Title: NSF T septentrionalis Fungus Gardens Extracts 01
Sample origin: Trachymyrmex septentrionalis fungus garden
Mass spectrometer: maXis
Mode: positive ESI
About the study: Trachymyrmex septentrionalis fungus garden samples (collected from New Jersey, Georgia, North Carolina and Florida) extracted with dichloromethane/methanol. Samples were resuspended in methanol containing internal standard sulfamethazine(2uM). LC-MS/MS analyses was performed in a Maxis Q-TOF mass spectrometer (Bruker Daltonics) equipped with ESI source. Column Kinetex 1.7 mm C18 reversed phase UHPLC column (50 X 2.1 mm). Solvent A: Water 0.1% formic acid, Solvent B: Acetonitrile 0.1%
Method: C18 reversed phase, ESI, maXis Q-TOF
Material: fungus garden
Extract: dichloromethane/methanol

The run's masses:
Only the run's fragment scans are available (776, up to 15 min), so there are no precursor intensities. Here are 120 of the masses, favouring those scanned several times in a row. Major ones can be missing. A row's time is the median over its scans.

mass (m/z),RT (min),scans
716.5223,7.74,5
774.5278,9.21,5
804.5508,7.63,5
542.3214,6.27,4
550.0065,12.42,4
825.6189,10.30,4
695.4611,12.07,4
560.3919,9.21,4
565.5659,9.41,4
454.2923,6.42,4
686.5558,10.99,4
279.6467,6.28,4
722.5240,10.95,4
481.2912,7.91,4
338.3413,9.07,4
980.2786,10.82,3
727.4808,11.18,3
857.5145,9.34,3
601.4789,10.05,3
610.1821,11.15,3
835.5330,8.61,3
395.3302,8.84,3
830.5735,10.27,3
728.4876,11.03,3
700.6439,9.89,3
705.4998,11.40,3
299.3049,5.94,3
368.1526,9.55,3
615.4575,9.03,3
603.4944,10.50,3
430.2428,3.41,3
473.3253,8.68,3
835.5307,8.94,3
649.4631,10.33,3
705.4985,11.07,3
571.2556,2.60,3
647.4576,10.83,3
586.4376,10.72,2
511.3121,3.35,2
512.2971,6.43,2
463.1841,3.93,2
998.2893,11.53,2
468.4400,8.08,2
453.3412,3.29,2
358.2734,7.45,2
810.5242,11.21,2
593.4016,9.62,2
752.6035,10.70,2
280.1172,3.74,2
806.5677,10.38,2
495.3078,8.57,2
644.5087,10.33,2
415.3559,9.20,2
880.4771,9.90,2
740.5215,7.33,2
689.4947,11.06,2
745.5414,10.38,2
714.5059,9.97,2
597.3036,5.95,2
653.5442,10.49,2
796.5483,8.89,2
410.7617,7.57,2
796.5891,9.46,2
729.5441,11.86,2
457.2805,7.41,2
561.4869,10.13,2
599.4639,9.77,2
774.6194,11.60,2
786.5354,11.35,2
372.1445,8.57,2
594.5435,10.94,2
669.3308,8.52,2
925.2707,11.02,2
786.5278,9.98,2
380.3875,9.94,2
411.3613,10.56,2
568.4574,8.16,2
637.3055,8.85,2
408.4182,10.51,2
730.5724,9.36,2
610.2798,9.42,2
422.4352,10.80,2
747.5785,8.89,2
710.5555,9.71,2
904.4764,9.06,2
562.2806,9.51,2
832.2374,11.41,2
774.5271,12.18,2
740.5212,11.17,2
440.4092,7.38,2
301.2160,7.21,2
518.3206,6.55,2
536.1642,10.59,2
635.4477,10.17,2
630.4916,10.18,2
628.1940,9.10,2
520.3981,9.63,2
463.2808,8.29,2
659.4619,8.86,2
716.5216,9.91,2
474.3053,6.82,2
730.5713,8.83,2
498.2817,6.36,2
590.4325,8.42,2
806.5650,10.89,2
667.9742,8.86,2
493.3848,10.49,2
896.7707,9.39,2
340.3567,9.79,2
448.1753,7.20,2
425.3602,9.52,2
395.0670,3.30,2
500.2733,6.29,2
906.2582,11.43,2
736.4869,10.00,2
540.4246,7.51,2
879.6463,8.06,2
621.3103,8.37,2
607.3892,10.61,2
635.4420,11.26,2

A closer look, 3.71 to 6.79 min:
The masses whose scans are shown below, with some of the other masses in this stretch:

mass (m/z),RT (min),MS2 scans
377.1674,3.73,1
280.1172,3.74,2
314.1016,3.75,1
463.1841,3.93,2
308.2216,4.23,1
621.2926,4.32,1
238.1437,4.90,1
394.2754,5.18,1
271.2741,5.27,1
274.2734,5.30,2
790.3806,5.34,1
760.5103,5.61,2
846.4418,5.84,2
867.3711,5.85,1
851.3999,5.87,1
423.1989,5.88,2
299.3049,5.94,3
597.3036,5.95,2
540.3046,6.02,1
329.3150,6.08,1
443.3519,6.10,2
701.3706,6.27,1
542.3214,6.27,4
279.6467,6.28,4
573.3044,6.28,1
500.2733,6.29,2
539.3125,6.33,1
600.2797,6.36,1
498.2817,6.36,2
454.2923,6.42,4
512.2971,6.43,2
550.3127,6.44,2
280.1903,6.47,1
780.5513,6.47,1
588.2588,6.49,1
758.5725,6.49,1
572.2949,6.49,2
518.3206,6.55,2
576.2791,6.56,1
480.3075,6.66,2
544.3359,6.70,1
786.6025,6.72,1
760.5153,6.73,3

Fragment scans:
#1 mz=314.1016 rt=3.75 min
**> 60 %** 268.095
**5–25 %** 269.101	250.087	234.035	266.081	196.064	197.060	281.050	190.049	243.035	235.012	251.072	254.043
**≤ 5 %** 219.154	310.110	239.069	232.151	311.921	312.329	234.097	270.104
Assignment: The ion is C17H16NO5+. A better scan would help confirm this.

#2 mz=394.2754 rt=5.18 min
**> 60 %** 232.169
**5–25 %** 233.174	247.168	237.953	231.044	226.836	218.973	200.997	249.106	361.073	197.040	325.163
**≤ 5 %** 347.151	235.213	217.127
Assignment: Formula candidates: C26H36NO2+ 0.08.

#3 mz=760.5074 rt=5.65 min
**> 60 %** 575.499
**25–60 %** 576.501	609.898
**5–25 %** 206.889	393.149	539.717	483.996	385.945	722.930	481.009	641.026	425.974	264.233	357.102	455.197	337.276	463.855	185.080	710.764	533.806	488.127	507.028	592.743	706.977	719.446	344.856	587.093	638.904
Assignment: Fragments are those of a phosphatidylserine. Mass fits PS 34:2, C40H74NO10P, as [M+H]+.
Peak formulas, by exact mass:
  337.276 C24H35N+•

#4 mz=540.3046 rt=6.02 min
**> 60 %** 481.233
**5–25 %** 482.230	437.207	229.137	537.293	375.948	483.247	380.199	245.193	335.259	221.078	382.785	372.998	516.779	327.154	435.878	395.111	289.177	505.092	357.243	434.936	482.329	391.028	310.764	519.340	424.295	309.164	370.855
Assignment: Tentatively the lipid LPC 18:3 (C26H48NO7P, [M+Na]+).
Peak formulas, by exact mass:
  483.247 C23H41NaO7P+
  481.233 C23H39NaO7P+
  437.207 C21H35NaO6P+
  424.295 C22H44NNaO3P+
  357.243 C23H33O3+
  335.259 C21H35O3+
  289.177 C16H26NaO3+
  221.078 C10H14NaO4+

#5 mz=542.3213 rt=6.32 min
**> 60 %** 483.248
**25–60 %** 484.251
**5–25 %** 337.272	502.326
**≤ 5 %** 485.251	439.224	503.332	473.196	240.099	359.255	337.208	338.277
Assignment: Ion C26H50NNaO7P+, likely [M+Na]+ of C26H50NO7P; structure open. Class: Glycerophospholipids.
Peak formulas, by exact mass:
  483.248 C23H41NaO7P+

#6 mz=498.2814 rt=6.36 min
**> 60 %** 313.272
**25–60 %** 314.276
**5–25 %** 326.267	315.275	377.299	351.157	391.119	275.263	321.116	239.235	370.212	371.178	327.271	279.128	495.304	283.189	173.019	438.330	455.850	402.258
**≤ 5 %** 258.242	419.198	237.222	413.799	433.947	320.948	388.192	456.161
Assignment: Probably LPS 16:0, C22H44NO9P, as [M+H]+.
Peak formulas, by exact mass:
  370.212 C19H33NO4P+
  351.157 C15H28O7P+
  326.267 C19H36NO3+
  313.272 C19H37O3+
  283.189 C16H27O4+
  258.242 C15H32NO2+
  237.222 C16H29O+

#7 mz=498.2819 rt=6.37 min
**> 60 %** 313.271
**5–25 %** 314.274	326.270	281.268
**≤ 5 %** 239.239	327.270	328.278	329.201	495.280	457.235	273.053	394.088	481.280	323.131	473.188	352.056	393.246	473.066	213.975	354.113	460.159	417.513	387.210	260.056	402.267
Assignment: The ion is C22H45NO9P+.

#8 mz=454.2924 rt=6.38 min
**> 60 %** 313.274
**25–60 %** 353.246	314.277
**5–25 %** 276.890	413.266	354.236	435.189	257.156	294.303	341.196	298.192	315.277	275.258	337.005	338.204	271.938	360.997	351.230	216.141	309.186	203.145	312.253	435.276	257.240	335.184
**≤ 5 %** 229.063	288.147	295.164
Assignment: LPE 16:0, C21H44NO7P, [M+H]+; lysophosphatidylethanolamine by its class-specific fragments. Branching and the place of the chain on the backbone are not determined.
Peak formulas, by exact mass:
  413.266 C19H42O7P+
  353.246 C17H38O5P+
  351.230 C17H36O5P+
  313.274 C19H37O3+
  312.253 C18H34NO3+
  275.258 C16H35O3+
  229.063 C10H14O4P+

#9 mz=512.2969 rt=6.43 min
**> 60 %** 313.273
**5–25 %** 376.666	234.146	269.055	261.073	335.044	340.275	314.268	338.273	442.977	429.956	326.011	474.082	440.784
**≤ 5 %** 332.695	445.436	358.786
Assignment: Best ion formula, uncertain: C23H47NO9P+. A better scan would help confirm this.
Peak formulas, by exact mass:
  314.268 C18H36NO3+
  313.273 C19H37O3+
  261.073 C7H18O8P+

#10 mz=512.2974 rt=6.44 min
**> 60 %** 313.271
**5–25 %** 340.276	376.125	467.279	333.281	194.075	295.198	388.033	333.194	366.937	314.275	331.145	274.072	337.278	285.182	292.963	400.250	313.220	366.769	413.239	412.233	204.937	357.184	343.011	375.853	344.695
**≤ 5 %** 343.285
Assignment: Best ion formula, uncertain: C23H47NO9P+. A better scan would help confirm this.

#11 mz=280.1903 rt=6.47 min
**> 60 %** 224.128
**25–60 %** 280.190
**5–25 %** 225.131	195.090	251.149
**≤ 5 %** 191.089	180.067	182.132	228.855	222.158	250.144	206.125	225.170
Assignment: Ion C16H26NO3+, likely [M+H]+ of C16H25NO3; structure open. A better scan would help confirm this.
Peak formulas, by exact mass:
  280.190 C16H26NO3+ (precursor)
  224.128 C12H18NO3+

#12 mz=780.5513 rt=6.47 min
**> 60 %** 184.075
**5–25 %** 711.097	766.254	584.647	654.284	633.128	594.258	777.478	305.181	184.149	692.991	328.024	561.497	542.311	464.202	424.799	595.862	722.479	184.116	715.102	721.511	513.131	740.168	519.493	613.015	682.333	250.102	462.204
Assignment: Level 3: PC 36:5 | C44H78NO8P | [M+H]+.
Peak formulas, by exact mass:
  519.493 C38H63+
  184.075 C12H10NO+

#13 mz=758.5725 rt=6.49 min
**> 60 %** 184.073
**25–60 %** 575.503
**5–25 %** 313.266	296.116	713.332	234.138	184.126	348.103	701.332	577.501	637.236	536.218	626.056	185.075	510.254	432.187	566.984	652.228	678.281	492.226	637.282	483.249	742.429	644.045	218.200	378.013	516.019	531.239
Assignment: Level 3: PC 34:2 | C42H80NO8P | [M+H]+.
Peak formulas, by exact mass:
  575.503 C37H67O4+
  296.116 C15H21O4P+•
  184.073 C5H15NO4P+

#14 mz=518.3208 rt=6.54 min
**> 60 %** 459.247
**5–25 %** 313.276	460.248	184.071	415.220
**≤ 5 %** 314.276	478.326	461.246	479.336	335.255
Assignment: Tentatively the lipid LPC 16:0 (C24H50NO7P, [M+Na]+).
Peak formulas, by exact mass:
  459.247 C21H41NaO7P+
  415.220 C19H37NaO6P+
  313.276 C22H35N+•

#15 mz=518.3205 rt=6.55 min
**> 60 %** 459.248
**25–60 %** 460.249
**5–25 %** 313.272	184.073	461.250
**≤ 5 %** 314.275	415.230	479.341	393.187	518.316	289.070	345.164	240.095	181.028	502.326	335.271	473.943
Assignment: Probably LPC 16:0, C24H50NO7P, as [M+Na]+.
Peak formulas, by exact mass:
  518.316 C24H50NNaO7P+ (precursor)
  459.248 C21H41NaO7P+
  313.272 C19H37O3+

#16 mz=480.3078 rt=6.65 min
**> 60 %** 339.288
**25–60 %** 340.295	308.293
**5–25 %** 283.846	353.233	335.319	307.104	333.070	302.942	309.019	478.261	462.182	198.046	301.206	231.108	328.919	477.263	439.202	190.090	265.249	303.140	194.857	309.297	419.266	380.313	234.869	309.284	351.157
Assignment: Lipid: LPE 18:1 (C23H46NO7P, [M+H]+).
Peak formulas, by exact mass:
  351.157 C15H28O7P+
  339.288 C21H39O3+

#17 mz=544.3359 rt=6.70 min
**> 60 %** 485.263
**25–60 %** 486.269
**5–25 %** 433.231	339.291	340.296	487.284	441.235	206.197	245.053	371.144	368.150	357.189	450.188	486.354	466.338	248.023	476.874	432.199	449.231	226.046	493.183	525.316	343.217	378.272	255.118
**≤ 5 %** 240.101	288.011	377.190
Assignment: Ion C26H52NNaO7P+, likely [M+Na]+ of C26H52NO7P; structure open. Class: Glycerophospholipids.
Peak formulas, by exact mass:
  485.263 C23H43NaO7P+
  433.231 C19H39NaO7P+
  339.291 C24H37N+•
  226.046 C4H14NNaO6P+

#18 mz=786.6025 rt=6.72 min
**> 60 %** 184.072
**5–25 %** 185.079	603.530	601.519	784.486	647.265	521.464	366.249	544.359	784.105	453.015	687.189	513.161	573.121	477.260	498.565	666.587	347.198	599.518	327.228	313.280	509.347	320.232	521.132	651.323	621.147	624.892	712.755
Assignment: Lipid: PC 36:2 (C44H84NO8P, [M+H]+). Only the total of carbons and double bonds is known.
Peak formulas, by exact mass:
  601.519 C39H69O4+
  599.518 C36H72O4P+
  477.260 C23H42O8P+
  347.198 C17H32O5P+
  327.228 C15H36O5P+

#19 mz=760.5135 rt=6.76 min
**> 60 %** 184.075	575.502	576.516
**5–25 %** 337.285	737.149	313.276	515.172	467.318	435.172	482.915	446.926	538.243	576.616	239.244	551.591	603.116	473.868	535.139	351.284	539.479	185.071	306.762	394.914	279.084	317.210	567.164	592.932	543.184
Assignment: Fragments are those of a phosphatidylserine. Mass fits PS 34:2, C40H74NO10P, as [M+H]+. Sum composition; the individual chains are not resolved.
Peak formulas, by exact mass:
  575.502 C37H67O4+
  317.210 C20H29O3+
  313.276 C22H35N+•
  279.084 C7H20O9P+

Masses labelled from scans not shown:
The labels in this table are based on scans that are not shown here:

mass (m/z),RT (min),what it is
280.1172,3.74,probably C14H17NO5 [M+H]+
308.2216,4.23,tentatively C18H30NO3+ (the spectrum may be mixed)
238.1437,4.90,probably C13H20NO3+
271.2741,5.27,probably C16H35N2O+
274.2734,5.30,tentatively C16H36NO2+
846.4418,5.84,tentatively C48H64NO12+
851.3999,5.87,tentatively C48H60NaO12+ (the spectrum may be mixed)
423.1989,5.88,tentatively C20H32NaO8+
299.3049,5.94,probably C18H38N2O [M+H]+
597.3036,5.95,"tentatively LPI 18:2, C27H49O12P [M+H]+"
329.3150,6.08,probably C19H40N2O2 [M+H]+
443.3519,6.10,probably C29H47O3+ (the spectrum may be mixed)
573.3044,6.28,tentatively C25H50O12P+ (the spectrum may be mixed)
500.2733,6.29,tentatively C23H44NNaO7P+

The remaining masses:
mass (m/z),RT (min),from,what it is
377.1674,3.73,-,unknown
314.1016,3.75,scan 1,probably C17H16NO5+
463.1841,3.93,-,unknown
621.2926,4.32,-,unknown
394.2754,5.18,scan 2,unknown
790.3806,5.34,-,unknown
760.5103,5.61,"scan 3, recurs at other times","PS 34:2, C40H74NO10P [M+H]+ (perhaps background, or a peak's tail)"
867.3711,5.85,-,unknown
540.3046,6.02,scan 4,"tentatively LPC 18:3, C26H48NO7P [M+Na]+"
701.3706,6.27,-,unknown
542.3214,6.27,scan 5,probably C26H50NO7P [M+Na]+
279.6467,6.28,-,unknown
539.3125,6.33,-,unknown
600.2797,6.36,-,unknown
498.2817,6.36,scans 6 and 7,"likely LPS 16:0, C22H44NO9P [M+H]+"
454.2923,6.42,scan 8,"LPE 16:0, C21H44NO7P [M+H]+"
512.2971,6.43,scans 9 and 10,tentatively C23H47NO9P+
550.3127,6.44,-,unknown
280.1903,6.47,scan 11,probably C16H25NO3 [M+H]+
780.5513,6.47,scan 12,"PC 36:5, C44H78NO8P [M+H]+"
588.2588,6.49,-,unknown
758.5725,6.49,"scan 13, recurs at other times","PC 34:2, C42H80NO8P [M+H]+ (perhaps background, or a peak's tail)"
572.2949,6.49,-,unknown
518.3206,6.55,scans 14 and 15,"likely LPC 16:0, C24H50NO7P [M+Na]+"
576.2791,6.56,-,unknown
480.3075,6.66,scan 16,"LPE 18:1, C23H46NO7P [M+H]+"
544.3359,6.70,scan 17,probably C26H52NO7P [M+Na]+
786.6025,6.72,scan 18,"PC 36:2, C44H84NO8P [M+H]+"
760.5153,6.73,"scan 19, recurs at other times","PS 34:2, C40H74NO10P [M+H]+ (perhaps background, or a peak's tail)"